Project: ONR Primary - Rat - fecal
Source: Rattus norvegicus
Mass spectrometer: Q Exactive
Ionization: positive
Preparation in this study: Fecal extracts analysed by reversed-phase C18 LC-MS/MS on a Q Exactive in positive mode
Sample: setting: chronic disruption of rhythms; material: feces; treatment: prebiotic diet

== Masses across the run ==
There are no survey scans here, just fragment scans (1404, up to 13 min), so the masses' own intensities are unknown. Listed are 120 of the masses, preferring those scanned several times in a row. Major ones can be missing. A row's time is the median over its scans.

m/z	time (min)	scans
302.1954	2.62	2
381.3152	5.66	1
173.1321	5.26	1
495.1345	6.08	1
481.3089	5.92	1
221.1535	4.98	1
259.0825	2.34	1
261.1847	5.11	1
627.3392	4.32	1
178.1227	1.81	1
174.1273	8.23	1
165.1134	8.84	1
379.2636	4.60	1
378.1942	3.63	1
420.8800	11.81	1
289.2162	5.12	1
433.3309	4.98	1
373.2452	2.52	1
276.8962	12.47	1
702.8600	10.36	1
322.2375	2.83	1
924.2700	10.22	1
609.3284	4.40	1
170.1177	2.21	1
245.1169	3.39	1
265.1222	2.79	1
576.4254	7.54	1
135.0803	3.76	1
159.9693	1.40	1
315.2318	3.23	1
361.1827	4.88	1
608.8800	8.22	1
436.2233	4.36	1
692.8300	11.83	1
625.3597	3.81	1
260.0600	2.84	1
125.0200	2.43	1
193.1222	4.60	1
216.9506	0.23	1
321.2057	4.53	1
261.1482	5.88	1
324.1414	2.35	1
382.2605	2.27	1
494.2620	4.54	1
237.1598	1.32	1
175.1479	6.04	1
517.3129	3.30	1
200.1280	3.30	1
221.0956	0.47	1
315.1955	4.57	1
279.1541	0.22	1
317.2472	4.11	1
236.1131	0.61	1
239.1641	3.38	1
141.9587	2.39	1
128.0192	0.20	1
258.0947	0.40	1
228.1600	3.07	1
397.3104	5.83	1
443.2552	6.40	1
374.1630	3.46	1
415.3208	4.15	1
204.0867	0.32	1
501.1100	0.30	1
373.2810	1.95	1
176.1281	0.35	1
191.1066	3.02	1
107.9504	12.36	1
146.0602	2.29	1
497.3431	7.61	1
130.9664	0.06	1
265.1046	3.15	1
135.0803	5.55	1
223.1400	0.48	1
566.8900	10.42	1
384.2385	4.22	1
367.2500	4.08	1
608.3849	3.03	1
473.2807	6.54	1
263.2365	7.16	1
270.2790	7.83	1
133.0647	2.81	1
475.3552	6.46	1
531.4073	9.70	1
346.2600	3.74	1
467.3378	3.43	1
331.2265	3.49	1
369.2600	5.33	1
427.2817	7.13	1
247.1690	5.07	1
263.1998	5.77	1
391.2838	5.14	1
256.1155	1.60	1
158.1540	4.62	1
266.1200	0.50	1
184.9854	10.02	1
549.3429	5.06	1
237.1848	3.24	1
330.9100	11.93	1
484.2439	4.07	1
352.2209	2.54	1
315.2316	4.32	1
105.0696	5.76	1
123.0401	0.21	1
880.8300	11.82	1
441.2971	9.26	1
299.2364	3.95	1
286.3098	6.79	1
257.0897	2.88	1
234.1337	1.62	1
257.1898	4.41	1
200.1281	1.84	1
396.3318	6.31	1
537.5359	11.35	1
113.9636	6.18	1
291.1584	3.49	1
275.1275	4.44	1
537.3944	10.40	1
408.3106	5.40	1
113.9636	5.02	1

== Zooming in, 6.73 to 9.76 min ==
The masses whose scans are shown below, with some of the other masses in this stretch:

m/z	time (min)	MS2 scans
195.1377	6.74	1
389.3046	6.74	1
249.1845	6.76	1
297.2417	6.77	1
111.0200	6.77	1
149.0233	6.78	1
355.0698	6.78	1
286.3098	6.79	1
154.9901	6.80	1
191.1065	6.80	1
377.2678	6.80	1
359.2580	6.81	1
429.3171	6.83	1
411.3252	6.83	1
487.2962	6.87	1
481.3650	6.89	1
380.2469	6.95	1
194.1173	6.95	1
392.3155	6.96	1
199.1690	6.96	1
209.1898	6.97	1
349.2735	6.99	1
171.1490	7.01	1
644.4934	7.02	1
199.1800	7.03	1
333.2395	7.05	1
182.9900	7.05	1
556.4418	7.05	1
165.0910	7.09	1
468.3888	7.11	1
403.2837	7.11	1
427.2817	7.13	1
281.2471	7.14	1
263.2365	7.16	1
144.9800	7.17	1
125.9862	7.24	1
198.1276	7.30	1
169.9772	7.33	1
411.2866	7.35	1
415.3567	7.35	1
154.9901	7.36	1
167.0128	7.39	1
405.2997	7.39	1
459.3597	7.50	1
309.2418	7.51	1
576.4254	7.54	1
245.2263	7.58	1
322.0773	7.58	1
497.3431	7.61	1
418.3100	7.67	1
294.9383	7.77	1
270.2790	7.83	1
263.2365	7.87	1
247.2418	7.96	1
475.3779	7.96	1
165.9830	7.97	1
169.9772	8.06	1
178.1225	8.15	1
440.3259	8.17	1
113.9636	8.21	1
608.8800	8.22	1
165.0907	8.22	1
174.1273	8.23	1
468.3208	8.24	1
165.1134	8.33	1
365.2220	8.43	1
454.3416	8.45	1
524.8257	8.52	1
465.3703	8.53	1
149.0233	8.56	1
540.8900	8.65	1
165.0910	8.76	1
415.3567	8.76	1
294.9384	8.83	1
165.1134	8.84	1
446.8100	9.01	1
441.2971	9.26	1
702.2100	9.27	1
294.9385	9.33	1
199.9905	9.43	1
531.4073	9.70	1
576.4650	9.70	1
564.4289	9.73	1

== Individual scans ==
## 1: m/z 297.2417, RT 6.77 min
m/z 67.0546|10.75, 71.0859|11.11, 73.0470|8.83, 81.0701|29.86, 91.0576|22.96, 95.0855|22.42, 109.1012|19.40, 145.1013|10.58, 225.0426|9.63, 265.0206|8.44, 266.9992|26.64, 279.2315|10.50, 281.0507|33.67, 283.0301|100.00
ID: Ion formula probably C18H33O3+. Some main peaks are unassigned, so the spectrum may be mixed.

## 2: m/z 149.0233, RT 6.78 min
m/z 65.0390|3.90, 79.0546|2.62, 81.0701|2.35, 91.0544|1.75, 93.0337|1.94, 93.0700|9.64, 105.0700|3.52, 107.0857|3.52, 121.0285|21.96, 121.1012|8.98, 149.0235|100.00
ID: The ion is C8H5O3+.

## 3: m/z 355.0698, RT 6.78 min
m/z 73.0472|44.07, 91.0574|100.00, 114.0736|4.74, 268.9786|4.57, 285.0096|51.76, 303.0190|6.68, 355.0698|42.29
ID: Reads as siloxane background ion.

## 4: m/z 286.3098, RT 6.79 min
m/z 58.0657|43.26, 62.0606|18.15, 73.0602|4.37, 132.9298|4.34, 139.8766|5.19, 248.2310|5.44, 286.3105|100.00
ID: Ion formula probably C18H40NO+.
Fragment ions: m/z 58.0657 C3H8N+ | m/z 62.0606 C2H8NO+ | m/z 286.3105 C18H40NO+ precursor

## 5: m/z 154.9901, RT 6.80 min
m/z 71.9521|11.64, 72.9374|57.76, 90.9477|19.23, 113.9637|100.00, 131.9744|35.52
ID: Reads as inorganic or metal-containing ion.

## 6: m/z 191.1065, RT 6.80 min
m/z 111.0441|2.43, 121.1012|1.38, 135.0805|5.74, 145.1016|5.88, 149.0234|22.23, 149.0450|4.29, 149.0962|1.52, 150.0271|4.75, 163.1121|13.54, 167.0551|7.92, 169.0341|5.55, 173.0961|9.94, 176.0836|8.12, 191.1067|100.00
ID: Ion formula probably C12H15O2+. A better scan would help confirm this.
Fragment ions: m/z 111.0441 C6H7O2+ (loss of C6H8) | m/z 121.1012 C9H13+ (loss of C3H2O2) | m/z 135.0805 C9H11O+ (loss of C3H4O) | m/z 145.1016 C11H13+ (loss of CH2O2) | m/z 149.0962 C10H13O+ (loss of C2H2O) | m/z 163.1121 C11H15O+ (loss of CO) | m/z 173.0961 C12H13O+ (loss of H2O) | m/z 176.0836 C11H12O2+• | m/z 191.1067 C12H15O2+ precursor

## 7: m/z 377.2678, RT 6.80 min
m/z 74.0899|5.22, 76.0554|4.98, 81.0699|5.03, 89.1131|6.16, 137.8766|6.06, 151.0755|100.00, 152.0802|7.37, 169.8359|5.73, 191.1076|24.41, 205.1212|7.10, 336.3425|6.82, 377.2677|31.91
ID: Ion formula probably C23H37O4+. A better scan would help confirm this.
Fragment ions: m/z 81.0699 C6H9+ | m/z 151.0755 C9H11O2+ | m/z 191.1076 C12H15O2+ | m/z 377.2677 C23H37O4+ precursor
Possible structures for C23H36O4 [M+H]+ (probability): 9'-Carboxy-gamma-chromanol, Cc1c(O)cc2c(c1C)OC(C)(CCCC(C)CCCC(C)C(=O)O)CC2: 0.35 | 3-decyl-4-[2-(3,4-dimethoxyphenyl)ethyl]oxetan-2-one, CCCCCCCCCCC1C(=O)OC1CCc1ccc(OC)c(OC)c1: 0.12 | COc1cc(C)cc2c1CCC(C)(CCC1C(C)(C)CCCC1(O)CO)O2: 0.04 | something else: 0.49

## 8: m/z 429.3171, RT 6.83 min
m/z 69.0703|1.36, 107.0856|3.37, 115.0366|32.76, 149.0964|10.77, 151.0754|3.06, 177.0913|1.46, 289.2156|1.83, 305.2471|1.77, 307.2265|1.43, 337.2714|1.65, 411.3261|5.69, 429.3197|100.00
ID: The ion is C22H46NaO6+. A better scan would help confirm this.
Fragment ions: m/z 69.0703 C5H9+ | m/z 107.0856 C8H11+ | m/z 115.0366 C3H8NaO3+ | m/z 149.0964 C10H13O+ | m/z 151.0754 C9H11O2+ | m/z 305.2471 C20H33O2+ | m/z 337.2714 C19H38NaO3+ (loss of C3H8O3) | m/z 429.3197 C22H46NaO6+ precursor

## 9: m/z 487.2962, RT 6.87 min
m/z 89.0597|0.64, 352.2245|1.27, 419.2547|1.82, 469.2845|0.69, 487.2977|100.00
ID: Likely formula C26H44N2O3S ([M+Na]+, ion C26H44N2NaO3S+). This ion alone may not settle the call.
Fragment ions: m/z 352.2245 C21H31NNaO2+ | m/z 469.2845 C26H42N2NaO2S+ (loss of H2O) | m/z 487.2977 C26H44N2NaO3S+ precursor

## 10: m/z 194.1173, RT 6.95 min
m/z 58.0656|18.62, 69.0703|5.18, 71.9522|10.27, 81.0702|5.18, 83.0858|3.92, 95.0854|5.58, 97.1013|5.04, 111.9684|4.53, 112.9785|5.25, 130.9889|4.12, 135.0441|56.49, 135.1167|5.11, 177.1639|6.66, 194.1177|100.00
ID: Likely formula C11H15NO2 ([M+H]+, ion C11H16NO2+).
Fragment ions: m/z 58.0656 C3H8N+ | m/z 69.0703 C5H9+ | m/z 81.0702 C6H9+ | m/z 83.0858 C6H11+ | m/z 95.0854 C7H11+ (loss of C4H5NO2) | m/z 97.1013 C7H13+ (loss of C4H3NO2) | m/z 135.0441 C8H7O2+ (loss of C3H9N) | m/z 135.1167 C10H15+ (loss of CHNO2) | m/z 194.1177 C11H16NO2+ precursor

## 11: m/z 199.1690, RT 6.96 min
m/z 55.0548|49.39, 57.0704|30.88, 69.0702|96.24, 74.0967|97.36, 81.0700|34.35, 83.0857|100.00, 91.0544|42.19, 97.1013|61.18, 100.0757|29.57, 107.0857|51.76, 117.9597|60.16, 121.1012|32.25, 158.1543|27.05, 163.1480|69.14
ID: [M+H]+ of C12H22O2; a weak lead is 5-Dodecanolide, CCCCCCCC1CCCC(=O)O1 or something close to it.
Fragment ions: m/z 55.0548 C4H7+ | m/z 57.0704 C4H9+ | m/z 69.0702 C5H9+ | m/z 81.0700 C6H9+ | m/z 83.0857 C6H11+ | m/z 91.0544 C7H7+ | m/z 97.1013 C7H13+ | m/z 107.0857 C8H11+ | m/z 121.1012 C9H13+ | m/z 163.1480 C12H19+ (loss of 2 H2O)
Possible structures for C12H22O2 [M+H]+ (probability): 5-Dodecanolide, CCCCCCCC1CCCC(=O)O1: 0.28 | gamma-Dodecalactone, CCCCCCCCC1CCC(=O)O1: 0.08 | 5-heptyl-3-methyloxolan-2-one, CCCCCCCC1CC(C)C(=O)O1: 0.05 | 7-Hexyloxepan-2-one, CCCCCCC1CCCCC(=O)O1: 0.05 | something else: 0.54

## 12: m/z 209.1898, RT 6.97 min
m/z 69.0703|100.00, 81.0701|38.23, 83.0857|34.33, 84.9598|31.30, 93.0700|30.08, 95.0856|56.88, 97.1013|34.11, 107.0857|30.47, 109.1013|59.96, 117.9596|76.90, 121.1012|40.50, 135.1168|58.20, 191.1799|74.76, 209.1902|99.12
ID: A weak lead: FA 14:1, C14H26O2, [M+H-H2O]+.
Fragment ions: m/z 69.0703 C5H9+ | m/z 81.0701 C6H9+ | m/z 83.0857 C6H11+ | m/z 93.0700 C7H9+ | m/z 95.0856 C7H11+ | m/z 97.1013 C7H13+ | m/z 107.0857 C8H11+ | m/z 109.1013 C8H13+ | m/z 121.1012 C9H13+ (loss of C5H12O) | m/z 135.1168 C10H15+ (loss of C4H10O) | m/z 191.1799 C14H23+ (loss of H2O) | m/z 209.1902 C14H25O+ precursor

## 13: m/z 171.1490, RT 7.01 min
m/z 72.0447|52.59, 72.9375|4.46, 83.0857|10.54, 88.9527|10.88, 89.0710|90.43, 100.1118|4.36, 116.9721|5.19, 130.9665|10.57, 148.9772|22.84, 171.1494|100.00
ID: [M+H]+ of C9H18N2O; best candidate, uncertain: 3-Cyclohexyl-1,1-dimethylurea, CN(C)C(=O)NC1CCCCC1.
Fragment ions: m/z 72.0447 C3H6NO+ (loss of C6H13N) | m/z 83.0857 C6H11+ (loss of C3H8N2O) | m/z 89.0710 C3H9N2O+ (loss of C6H10) | m/z 100.1118 C6H14N+ (loss of C3H5NO) | m/z 171.1494 C9H19N2O+ precursor
Possible structures for C9H18N2O [M+H]+ (probability): 3-Cyclohexyl-1,1-dimethylurea, CN(C)C(=O)NC1CCCCC1: 0.58 | something else: 0.42

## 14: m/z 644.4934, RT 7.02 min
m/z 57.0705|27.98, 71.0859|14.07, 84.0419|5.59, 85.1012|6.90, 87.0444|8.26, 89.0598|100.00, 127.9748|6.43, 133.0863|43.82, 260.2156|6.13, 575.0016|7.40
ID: [M+NH4]+ of C32H66O11; a weak lead is CCCCCCCCCCCCOCCOCCOCCOCCOCCOCCOCCOCCOCCOCCO or something close to it. Class: Organooxygen compounds.
Fragment ions: m/z 57.0705 C4H9+ | m/z 71.0859 C5H11+ | m/z 85.1012 C6H13+ | m/z 87.0444 C4H7O2+ | m/z 89.0598 C4H9O2+ | m/z 133.0863 C6H13O3+

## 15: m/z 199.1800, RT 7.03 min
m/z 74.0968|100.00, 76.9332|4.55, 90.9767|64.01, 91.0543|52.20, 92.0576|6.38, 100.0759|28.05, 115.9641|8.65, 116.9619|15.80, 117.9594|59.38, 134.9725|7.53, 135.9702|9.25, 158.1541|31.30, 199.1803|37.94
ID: Ion formula probably C11H23N2O+. Class: Organic carbonic acids and derivatives.
Fragment ions: m/z 74.0968 C4H12N+ | m/z 91.0543 C7H7+ | m/z 100.0759 C5H10NO+ (loss of C6H13N) | m/z 158.1541 C9H20NO+ (loss of C2H3N) | m/z 199.1803 C11H23N2O+ precursor

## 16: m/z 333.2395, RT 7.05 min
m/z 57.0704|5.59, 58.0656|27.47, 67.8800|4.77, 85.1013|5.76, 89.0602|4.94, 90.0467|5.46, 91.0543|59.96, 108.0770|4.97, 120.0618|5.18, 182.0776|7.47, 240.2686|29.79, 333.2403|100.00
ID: The ion is C19H34NaO3+. This ion alone may not settle the call.

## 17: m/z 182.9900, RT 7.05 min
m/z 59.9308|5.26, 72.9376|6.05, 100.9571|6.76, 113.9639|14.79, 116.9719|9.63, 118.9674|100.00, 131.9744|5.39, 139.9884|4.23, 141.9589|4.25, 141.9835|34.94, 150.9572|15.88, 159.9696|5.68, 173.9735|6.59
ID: Reads as inorganic or metal-containing ion.

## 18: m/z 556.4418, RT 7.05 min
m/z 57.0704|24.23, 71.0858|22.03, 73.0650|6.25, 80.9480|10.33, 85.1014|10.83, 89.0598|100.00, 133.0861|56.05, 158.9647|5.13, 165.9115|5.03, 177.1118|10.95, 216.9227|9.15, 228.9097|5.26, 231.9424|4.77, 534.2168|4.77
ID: Likely Octaethylene glycol monododecyl ether, CCCCCCCCCCCCOCCOCCOCCOCCOCCOCCOCCOCCO or a close isomer (C28H58O9, [M+NH4]+).
Fragment ions: m/z 57.0704 C4H9+ | m/z 71.0858 C5H11+ | m/z 73.0650 C4H9O+ | m/z 85.1014 C6H13+ | m/z 89.0598 C4H9O2+ | m/z 133.0861 C6H13O3+ | m/z 177.1118 C8H17O4+

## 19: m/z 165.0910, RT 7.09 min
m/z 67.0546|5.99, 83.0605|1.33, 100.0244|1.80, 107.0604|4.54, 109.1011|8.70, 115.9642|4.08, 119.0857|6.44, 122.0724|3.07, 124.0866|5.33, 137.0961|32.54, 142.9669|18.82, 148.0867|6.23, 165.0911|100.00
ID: Likely formula C10H12O2 ([M+H]+, ion C10H13O2+).
Fragment ions: m/z 67.0546 C5H7+ (loss of C5H6O2) | m/z 109.1011 C8H13+ (loss of C2O2) | m/z 119.0857 C9H11+ (loss of CH2O2) | m/z 137.0961 C9H13O+ (loss of CO) | m/z 165.0911 C10H13O2+ precursor
Possible structures for C10H12O2 [M+H]+ (probability): Duroquinone, CC1=C(C)C(=O)C(C)=C(C)C1=O: 0.37 | CC1=C2CCC(C)C=C2OC1=O: 0.04 | something else: 0.59

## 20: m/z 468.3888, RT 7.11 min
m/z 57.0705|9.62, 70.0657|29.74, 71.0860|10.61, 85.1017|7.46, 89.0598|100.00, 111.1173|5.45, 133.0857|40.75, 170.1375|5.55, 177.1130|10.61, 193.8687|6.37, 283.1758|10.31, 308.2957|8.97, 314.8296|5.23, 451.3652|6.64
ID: Ion formula probably C24H54NO7+.
Fragment ions: m/z 57.0705 C4H9+ | m/z 71.0860 C5H11+ | m/z 85.1017 C6H13+ | m/z 111.1173 C8H15+ | m/z 283.1758 C12H27O7+ | m/z 451.3652 C24H51O7+ (loss of NH3)

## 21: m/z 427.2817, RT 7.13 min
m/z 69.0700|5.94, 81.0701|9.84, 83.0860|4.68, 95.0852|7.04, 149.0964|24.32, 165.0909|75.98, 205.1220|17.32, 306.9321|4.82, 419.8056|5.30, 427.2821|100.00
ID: Candidate ion formulas, none certain: C20H44O7P+ 0.56; C25H40NaO4+ 0.12; C22H39N2O6+ 0.08. Top candidate: [M+H]+ of C20H43O7P. Assuming C20H44O7P+: assigned ions: 205.1220 C13H17O2+, 165.0909 C10H13O2+, 149.0964 C10H13O+, 95.0852 C7H11+, 83.0860 C6H11+, 81.0701 C6H9+, 69.0700 C5H9+.

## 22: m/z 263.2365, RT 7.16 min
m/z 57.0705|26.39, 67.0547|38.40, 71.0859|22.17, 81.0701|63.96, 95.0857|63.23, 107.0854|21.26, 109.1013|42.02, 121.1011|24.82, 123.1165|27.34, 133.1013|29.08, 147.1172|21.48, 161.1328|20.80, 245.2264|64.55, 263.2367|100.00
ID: The ion is C18H31O+. Class: Fatty Acyls.
Fragment ions: m/z 57.0705 C4H9+ | m/z 67.0547 C5H7+ | m/z 71.0859 C5H11+ | m/z 81.0701 C6H9+ | m/z 95.0857 C7H11+ | m/z 107.0854 C8H11+ | m/z 109.1013 C8H13+ | m/z 121.1011 C9H13+ | m/z 123.1165 C9H15+ | m/z 133.1013 C10H13+ | m/z 147.1172 C11H15+ | m/z 161.1328 C12H17+ | m/z 245.2264 C18H29+ (loss of H2O) | m/z 263.2367 C18H31O+ precursor

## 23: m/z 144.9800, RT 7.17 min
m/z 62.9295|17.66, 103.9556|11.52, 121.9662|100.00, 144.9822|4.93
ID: Reads as inorganic or metal-containing ion. A better scan would help confirm this.

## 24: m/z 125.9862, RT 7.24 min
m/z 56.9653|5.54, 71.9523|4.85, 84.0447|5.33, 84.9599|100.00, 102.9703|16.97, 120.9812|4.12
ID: Likely calcium adduct ion: CaC3H4NO2+.

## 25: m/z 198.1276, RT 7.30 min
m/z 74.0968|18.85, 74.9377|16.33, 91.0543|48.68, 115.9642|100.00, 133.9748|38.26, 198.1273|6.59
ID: The ion is C14H16N+. Some main peaks are unassigned, so the spectrum may be mixed.

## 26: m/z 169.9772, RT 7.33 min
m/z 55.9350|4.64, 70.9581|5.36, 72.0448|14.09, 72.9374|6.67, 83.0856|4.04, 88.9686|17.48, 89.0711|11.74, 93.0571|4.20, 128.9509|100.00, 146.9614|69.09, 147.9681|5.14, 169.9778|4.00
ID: Reads as inorganic or metal-containing ion.

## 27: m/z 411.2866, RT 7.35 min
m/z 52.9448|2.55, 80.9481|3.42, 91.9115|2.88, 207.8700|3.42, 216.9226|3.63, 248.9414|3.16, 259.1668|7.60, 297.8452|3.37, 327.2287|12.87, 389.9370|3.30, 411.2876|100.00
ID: Ion formula probably C25H40NaO3+. A better scan would help confirm this.

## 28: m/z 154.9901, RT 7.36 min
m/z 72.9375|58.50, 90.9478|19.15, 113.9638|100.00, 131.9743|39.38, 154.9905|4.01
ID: Reads as inorganic or metal-containing ion.

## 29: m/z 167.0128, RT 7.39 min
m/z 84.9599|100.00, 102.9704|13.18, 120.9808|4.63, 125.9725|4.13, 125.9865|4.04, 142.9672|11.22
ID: Reads as inorganic or metal-containing ion.

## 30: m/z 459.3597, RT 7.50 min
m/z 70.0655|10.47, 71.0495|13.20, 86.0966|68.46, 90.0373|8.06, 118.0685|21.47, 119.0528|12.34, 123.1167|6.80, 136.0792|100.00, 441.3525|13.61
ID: Fragments with one fitting formula: 123.1167 C9H15+, 86.0966 C5H12N+, 71.0495 C4H7O+, 70.0655 C4H8N+. Candidate ion formulas, none certain: C25H51N2O3S+ 0.08.

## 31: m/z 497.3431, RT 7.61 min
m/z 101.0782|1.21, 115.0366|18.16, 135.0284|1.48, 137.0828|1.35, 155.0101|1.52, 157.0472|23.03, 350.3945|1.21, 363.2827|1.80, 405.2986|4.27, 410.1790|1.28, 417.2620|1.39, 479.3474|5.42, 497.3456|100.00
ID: Candidate ion formulas, none certain: C26H50NaO7+ 0.09.

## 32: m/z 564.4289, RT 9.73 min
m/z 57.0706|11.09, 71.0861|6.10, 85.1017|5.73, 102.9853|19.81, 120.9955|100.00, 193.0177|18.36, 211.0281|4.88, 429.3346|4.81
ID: Likely formula C30H58O6S ([M+NH4]+, ion C30H62NO6S+).
Fragment ions: m/z 57.0706 C4H9+ | m/z 71.0861 C5H11+ | m/z 85.1017 C6H13+ | m/z 102.9853 C3H3O2S+ | m/z 120.9955 C3H5O3S+ | m/z 211.0281 C6H11O6S+
Possible structures for C30H58O6S [M+NH4]+ (probability): Propanoic acid, 3,3'-sulfonylbis-, didodecyl ester, CCCCCCCCCCCCOC(=O)CCS(=O)(=O)CCC(=O)OCCCCCCCCCCCC: 0.46 | something else: 0.54

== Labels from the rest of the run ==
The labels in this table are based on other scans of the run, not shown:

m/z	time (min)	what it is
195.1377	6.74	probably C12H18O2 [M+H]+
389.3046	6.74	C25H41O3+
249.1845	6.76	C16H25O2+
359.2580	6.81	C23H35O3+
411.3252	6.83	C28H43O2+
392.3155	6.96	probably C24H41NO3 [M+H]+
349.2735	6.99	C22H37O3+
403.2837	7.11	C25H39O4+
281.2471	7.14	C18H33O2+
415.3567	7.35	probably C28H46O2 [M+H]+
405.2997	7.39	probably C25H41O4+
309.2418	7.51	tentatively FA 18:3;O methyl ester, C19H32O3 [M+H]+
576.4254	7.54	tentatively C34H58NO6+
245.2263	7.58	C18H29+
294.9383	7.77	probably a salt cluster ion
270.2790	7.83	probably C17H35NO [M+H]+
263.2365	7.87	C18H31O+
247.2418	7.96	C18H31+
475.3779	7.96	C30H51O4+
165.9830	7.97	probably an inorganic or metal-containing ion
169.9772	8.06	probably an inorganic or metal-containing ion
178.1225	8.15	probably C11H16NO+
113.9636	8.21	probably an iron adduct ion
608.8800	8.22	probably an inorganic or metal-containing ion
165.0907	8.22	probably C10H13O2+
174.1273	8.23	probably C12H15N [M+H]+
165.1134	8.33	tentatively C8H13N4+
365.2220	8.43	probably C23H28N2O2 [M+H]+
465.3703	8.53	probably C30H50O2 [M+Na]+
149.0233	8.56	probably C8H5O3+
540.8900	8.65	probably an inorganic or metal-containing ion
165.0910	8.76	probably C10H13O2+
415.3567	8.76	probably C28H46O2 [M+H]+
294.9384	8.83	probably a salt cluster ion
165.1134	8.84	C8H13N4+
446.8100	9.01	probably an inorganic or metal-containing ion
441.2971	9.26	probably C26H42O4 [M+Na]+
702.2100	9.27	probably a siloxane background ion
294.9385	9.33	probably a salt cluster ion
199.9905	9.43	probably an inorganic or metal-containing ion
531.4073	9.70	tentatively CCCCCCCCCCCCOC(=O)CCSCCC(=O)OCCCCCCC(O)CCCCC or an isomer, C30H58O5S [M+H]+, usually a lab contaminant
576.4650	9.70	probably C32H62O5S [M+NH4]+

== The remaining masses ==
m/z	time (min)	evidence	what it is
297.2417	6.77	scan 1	tentatively C18H33O3+ (the spectrum may be mixed)
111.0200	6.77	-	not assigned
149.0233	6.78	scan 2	probably C8H5O3+
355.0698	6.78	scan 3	probably a siloxane background ion
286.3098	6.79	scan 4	tentatively C18H40NO+
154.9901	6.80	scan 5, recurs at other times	probably an inorganic or metal-containing ion (perhaps background, or a peak's tail)
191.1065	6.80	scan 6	tentatively C12H15O2+
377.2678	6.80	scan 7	tentatively C23H37O4+
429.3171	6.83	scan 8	probably C22H46NaO6+
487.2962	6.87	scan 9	probably C26H44N2O3S [M+Na]+
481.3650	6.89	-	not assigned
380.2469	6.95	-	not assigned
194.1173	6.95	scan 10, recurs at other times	probably C11H15NO2 [M+H]+ (perhaps background, or a peak's tail)
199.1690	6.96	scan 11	tentatively 5-Dodecanolide or an isomer, C12H22O2 [M+H]+
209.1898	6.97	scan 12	tentatively FA 14:1, C14H26O2 [M+H-H2O]+
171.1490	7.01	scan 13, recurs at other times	tentatively 3-Cyclohexyl-1,1-dimethylurea, C9H18N2O [M+H]+ (perhaps background, or a peak's tail)
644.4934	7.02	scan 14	tentatively CCCCCCCCCCCCOCCOCCOCCOCCOCCOCCOCCOCCOCCOCCO or an isomer, C32H66O11 [M+NH4]+, usually a lab contaminant
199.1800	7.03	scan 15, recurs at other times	tentatively C11H23N2O+ (perhaps background, or a peak's tail)
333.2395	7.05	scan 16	probably C19H34NaO3+
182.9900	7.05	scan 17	probably an inorganic or metal-containing ion
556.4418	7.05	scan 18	likely Octaethylene glycol monododecyl ether or an isomer, C28H58O9 [M+NH4]+, usually a lab contaminant
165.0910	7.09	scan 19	probably C10H12O2 [M+H]+
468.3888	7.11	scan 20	tentatively C24H54NO7+
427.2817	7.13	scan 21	not assigned
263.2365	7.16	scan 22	C18H31O+
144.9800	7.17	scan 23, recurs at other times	probably an inorganic or metal-containing ion (perhaps background, or a peak's tail)
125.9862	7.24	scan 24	probably a calcium adduct ion
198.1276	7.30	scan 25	probably C14H16N+ (the spectrum may be mixed)
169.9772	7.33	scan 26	probably an inorganic or metal-containing ion
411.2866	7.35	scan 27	tentatively C25H40NaO3+
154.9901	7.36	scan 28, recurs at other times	probably an inorganic or metal-containing ion (perhaps background, or a peak's tail)
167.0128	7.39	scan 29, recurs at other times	probably an inorganic or metal-containing ion (perhaps background, or a peak's tail)
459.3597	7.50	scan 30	not assigned
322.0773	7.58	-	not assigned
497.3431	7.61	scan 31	not assigned
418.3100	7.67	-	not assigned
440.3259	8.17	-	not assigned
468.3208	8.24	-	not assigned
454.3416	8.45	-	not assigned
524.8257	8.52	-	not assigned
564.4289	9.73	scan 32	probably C30H58O6S [M+NH4]+